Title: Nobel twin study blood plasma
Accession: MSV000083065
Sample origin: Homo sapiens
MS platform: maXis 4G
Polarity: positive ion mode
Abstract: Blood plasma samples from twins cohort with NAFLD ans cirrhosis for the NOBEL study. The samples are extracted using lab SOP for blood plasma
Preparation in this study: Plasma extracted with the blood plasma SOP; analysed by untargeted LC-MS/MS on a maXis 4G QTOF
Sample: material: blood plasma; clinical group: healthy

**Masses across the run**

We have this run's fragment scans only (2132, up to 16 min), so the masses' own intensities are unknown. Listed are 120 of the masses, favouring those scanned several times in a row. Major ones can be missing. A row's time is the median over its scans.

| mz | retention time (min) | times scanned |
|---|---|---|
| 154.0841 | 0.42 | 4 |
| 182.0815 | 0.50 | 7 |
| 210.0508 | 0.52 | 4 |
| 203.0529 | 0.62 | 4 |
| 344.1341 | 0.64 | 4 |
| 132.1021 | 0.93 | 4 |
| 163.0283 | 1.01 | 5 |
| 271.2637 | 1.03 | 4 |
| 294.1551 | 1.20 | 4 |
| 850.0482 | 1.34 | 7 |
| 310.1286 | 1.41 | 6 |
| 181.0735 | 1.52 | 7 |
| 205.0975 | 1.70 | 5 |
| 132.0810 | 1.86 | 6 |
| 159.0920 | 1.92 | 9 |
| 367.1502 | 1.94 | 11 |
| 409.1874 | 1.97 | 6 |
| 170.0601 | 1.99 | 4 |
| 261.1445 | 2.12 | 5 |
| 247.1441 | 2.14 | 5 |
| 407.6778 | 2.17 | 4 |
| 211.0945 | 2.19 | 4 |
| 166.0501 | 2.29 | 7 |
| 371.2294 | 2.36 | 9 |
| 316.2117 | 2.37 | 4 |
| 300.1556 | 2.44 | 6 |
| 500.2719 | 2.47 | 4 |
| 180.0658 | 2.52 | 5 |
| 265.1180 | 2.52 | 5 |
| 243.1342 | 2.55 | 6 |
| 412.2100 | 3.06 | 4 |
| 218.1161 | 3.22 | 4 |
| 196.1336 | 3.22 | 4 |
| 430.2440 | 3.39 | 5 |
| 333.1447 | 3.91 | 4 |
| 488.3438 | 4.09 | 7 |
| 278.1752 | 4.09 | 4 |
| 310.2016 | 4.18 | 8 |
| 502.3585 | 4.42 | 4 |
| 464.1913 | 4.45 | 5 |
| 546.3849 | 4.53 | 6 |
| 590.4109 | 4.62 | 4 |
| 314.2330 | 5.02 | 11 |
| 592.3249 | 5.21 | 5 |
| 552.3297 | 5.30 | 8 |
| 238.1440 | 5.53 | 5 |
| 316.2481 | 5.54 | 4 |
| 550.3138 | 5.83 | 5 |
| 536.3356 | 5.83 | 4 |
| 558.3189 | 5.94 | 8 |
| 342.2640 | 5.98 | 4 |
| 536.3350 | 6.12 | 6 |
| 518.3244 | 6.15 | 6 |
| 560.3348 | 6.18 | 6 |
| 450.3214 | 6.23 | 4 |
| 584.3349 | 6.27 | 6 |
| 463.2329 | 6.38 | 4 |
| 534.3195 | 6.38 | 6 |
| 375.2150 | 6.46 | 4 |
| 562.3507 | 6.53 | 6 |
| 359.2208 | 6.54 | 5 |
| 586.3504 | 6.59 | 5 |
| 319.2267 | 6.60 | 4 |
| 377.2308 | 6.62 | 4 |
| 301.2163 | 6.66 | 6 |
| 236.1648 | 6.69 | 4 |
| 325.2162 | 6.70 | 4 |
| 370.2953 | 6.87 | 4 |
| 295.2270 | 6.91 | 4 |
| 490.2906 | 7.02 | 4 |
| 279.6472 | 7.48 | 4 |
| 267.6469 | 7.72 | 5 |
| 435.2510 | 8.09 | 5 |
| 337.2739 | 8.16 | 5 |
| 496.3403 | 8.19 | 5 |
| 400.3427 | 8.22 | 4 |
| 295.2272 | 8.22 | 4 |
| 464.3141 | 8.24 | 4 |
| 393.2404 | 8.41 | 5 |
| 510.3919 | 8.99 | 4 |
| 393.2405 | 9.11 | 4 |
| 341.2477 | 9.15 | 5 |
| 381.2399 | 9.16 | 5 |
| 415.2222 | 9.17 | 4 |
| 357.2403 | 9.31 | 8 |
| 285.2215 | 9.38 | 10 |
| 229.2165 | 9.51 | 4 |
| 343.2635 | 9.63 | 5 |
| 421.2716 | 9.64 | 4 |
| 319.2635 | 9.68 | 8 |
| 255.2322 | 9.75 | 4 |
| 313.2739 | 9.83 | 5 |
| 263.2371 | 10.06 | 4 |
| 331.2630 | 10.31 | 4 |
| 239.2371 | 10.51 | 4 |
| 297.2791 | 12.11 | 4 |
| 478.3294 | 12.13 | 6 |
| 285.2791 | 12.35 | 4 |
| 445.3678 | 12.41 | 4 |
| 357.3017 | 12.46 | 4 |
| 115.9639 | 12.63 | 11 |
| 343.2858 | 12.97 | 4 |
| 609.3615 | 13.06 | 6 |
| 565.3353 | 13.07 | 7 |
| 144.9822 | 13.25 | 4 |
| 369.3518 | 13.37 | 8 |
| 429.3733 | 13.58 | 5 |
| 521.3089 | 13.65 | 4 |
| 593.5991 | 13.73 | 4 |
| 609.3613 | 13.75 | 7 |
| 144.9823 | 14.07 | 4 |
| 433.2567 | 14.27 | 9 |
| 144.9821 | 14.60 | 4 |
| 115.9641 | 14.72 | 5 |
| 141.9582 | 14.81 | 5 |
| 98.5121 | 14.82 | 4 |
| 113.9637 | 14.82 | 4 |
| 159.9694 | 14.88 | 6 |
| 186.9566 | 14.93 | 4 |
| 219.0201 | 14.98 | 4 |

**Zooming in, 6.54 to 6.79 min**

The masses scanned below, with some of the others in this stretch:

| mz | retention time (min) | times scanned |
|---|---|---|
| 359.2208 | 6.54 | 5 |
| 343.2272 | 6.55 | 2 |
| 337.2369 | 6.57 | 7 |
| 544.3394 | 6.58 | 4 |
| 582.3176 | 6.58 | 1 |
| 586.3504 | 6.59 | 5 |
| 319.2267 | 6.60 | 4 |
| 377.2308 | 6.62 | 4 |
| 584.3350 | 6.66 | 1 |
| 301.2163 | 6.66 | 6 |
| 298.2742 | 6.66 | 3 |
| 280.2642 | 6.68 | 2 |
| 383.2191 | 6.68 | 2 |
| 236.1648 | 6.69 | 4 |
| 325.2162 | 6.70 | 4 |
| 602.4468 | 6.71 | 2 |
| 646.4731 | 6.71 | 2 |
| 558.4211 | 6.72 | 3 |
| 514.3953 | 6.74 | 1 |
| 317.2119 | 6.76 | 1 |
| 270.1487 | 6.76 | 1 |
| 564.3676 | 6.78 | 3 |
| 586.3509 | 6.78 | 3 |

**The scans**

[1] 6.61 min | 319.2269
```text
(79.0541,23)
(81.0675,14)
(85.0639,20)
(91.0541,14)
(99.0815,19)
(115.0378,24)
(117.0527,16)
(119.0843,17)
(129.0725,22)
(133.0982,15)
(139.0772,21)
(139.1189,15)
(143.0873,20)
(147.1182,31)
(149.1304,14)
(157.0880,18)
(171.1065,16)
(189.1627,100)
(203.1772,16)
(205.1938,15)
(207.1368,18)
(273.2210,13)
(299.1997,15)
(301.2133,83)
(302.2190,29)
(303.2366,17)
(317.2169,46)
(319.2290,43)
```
Ion formula probably C20H31O3+.

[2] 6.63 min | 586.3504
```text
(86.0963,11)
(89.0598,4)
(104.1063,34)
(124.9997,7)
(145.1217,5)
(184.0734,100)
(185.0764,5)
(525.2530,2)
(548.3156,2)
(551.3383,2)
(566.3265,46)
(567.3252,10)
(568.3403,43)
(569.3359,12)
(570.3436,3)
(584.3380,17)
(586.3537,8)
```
Ion C30H53NO8P+, likely [M+H]+ of C30H52NO8P; structure open.
Annotated peaks: 86.0963 C5H12N+; 104.1063 C5H14NO+; 124.9997 C2H6O4P+; 145.1217 C8H17O2+; 184.0734 C5H15NO4P+; 568.3403 C30H51NO7P+; 586.3537 C30H53NO8P+ (precursor)

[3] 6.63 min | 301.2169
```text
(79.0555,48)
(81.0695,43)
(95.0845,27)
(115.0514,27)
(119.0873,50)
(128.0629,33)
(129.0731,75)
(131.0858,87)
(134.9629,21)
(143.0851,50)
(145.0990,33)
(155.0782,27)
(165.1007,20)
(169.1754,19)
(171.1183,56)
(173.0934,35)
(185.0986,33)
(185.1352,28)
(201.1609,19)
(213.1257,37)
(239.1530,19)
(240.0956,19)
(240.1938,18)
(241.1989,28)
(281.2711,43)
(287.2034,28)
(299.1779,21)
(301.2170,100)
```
Ion formula probably C20H29O2+. Much of the strong signal is not assigned to this ion.

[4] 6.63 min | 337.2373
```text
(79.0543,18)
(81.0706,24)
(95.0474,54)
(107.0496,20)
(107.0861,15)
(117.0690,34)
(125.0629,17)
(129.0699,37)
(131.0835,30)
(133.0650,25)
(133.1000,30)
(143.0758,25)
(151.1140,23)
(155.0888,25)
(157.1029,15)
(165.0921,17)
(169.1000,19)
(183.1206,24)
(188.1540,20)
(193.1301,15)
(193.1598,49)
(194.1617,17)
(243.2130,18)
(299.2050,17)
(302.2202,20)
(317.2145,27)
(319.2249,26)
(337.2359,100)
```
Composition C20H33O4+; not identified further. Much of the strong signal is not assigned to this ion.

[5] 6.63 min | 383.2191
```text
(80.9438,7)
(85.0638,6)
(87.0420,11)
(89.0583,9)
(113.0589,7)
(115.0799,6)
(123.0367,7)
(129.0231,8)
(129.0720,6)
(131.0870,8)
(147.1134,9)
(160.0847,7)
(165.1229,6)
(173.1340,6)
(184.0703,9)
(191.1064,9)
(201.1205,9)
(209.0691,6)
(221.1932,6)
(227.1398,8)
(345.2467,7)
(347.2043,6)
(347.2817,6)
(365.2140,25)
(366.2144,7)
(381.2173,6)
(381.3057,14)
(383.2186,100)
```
By mass alone: 165.1229 C6H17N2O3+, 147.1134 C6H15N2O2+. Formula: undetermined. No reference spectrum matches.

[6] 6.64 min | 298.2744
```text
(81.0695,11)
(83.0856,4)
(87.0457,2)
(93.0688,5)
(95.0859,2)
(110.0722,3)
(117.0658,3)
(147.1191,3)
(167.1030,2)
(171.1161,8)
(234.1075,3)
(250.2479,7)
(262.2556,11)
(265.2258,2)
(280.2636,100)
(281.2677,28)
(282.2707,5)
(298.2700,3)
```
Composition C18H36NO2+; not identified further. A better scan would help confirm this.
Annotated peaks: 81.0695 C6H9+; 280.2636 C18H34NO+
Chance of each structure for C18H35NO2 [M+H]+: 6% Cassine, CC(=O)CCCCCCCCCCC1CCC(O)C(C)N1; 4% Lepadin D, CCCC(O)CCCCC1CCCC2NC(C)C(O)CC12; 90% none of these

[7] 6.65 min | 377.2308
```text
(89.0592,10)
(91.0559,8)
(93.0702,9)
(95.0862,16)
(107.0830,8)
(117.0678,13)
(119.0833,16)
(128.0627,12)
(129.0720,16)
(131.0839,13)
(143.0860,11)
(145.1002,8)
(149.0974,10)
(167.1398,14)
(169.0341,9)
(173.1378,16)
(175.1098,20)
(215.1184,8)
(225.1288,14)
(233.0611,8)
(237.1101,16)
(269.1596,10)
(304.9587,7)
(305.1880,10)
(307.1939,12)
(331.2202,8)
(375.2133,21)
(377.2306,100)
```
Ion formula probably C20H34NaO5+. A better scan would help confirm this.

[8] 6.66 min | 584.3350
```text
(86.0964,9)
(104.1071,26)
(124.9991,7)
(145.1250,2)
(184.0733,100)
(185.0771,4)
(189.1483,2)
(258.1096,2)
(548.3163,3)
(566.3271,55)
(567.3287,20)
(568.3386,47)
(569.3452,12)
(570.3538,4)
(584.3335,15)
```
Ion C30H51NO8P+, likely [M+H]+ of C30H50NO8P; structure open.

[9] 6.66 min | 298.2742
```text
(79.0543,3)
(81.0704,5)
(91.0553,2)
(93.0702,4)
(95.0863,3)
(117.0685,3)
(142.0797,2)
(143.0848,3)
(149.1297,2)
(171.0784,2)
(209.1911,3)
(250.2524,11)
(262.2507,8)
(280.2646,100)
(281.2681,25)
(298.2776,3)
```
A weak lead: SPB 18:2;O2, C18H35NO2, [M+H]+.
Annotated peaks: 81.0704 C6H9+; 93.0702 C7H9+; 250.2524 C17H32N+; 280.2646 C18H34NO+; 298.2776 C18H36NO2+ (precursor)

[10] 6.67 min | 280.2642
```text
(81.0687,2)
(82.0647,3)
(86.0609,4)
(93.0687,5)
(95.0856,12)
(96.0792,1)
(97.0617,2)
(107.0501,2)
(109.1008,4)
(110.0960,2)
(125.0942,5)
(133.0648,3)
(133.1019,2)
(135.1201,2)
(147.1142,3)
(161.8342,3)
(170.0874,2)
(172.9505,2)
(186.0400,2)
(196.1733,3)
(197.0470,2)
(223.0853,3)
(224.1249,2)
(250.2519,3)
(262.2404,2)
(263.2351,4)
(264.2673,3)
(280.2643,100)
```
A weak lead: FA 18:2 amide, C18H33NO, [M+H]+.

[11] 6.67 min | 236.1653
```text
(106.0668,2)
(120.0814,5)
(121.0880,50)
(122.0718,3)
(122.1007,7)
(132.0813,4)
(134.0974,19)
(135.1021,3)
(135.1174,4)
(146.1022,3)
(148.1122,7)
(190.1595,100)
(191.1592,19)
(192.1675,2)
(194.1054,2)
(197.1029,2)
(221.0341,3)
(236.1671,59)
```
Losses from the precursor: CH2O2 to 190.1595. By mass alone: 148.1122 C10H14N+, 120.0814 C8H10N+. Formula: undetermined. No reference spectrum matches.

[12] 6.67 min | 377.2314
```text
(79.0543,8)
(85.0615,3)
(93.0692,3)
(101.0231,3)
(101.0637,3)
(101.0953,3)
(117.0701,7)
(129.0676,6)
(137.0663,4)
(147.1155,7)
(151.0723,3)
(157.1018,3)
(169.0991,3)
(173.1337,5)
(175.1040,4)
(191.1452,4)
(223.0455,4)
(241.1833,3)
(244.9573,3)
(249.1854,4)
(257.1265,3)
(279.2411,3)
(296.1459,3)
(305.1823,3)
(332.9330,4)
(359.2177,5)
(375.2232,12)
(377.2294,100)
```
Ion formula probably C20H34NaO5+. A better scan would help confirm this.

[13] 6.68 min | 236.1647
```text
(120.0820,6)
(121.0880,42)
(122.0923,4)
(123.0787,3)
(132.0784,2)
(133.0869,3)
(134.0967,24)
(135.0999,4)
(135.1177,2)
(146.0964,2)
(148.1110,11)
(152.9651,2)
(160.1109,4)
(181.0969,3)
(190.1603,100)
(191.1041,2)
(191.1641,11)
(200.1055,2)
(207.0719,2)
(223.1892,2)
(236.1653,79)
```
Ion formula probably C14H22NO2+. This ion alone may not settle the call.

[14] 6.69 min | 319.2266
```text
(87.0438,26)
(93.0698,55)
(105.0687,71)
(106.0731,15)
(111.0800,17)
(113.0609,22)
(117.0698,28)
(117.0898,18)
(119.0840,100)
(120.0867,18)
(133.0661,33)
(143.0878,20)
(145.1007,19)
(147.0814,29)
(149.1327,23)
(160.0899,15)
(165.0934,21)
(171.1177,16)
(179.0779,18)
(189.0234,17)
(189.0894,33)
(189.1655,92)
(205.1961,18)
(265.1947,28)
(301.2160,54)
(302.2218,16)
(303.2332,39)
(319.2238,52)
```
Losses from the precursor: H2O to 301.2160, 3 H2O to 265.1947. By mass alone: 149.1327 C11H17+, 145.1007 C11H13+, 117.0698 C9H9+, 93.0698 C7H9+, 87.0438 C4H7O2+. Formula: undetermined. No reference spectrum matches.

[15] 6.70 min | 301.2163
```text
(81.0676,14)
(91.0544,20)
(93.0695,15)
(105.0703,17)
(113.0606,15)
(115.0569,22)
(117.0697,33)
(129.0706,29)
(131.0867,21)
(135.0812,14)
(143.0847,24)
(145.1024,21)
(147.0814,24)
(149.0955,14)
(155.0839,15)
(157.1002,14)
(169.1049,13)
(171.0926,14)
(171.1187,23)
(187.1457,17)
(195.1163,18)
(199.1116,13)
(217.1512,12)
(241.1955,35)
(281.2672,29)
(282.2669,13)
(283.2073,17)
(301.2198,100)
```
Losses from the precursor: C2H4O2 to 241.1955. By mass alone: 117.0697 C9H9+, 105.0703 C8H9+, 93.0695 C7H9+, 91.0544 C7H7+. Possible markers: 91.0544 (benzyl or tropylium). Formula: undetermined. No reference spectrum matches.

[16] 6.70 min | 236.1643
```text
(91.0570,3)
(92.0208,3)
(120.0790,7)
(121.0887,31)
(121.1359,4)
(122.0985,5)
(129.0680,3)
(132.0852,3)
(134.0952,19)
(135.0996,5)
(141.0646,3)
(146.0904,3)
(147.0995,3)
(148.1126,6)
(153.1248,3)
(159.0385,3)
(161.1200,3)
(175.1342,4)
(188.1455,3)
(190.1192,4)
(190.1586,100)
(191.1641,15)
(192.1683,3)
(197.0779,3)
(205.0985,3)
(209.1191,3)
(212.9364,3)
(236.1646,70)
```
Ion formula probably C14H22NO2+. This spectrum alone may not be enough to confirm it.
Annotated peaks: 121.0887 C8H11N+•; 148.1126 C10H14N+; 190.1586 C13H20N+; 236.1646 C14H22NO2+ (precursor)
Chance of each structure for C14H21NO2 [M+H]+: 7% 2-(2,6-dimethylanilino)-4-methylpentanoic acid, Cc1cccc(C)c1NC(CC(C)C)C(=O)O; 4% 2-(3,5-dimethylanilino)-4-methylpentanoic acid, Cc1cc(C)cc(NC(CC(C)C)C(=O)O)c1; 89% none of these

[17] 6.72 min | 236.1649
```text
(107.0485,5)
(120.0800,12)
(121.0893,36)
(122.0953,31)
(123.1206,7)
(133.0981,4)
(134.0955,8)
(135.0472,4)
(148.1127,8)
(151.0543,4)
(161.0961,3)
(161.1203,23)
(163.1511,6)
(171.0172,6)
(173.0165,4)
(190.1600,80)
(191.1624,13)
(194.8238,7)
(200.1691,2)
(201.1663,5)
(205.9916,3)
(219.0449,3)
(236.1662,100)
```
Losses from the precursor: CH2O2 to 190.1600. By mass alone: 148.1127 C10H14N+. Formula: undetermined. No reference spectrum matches.

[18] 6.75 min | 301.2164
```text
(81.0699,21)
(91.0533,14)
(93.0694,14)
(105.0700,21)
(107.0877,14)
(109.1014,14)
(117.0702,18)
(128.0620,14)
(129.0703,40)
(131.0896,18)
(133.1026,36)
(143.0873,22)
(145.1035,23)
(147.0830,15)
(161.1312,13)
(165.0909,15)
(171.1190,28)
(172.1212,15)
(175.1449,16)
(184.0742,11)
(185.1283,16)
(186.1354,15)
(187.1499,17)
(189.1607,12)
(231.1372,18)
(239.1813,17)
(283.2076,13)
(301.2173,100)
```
Composition C20H29O2+; not identified further.

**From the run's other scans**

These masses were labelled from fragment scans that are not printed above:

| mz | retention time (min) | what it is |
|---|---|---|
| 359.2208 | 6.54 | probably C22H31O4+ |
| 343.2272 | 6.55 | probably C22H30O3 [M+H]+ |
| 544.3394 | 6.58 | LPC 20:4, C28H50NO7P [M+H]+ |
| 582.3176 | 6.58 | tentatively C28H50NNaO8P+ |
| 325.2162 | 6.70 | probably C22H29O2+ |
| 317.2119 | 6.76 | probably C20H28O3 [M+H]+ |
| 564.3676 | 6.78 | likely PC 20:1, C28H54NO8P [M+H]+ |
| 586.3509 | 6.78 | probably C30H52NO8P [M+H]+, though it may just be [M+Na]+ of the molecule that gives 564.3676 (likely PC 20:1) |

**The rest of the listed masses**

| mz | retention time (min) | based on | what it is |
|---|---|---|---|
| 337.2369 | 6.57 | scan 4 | probably C20H33O4+ (the spectrum may be mixed) |
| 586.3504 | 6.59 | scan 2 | probably C30H52NO8P [M+H]+ |
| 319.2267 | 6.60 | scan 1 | tentatively C20H31O3+ |
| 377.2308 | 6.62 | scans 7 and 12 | tentatively C20H34NaO5+ |
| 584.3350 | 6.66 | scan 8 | probably C30H50NO8P [M+H]+ |
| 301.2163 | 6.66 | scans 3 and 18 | tentatively C20H29O2+ (the spectrum may be mixed) |
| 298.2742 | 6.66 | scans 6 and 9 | tentatively SPB 18:2;O2, C18H35NO2 [M+H]+ |
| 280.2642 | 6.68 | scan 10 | tentatively FA 18:2 amide, C18H33NO [M+H]+ |
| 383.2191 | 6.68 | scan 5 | not assigned |
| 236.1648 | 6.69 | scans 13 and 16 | tentatively C14H22NO2+ |
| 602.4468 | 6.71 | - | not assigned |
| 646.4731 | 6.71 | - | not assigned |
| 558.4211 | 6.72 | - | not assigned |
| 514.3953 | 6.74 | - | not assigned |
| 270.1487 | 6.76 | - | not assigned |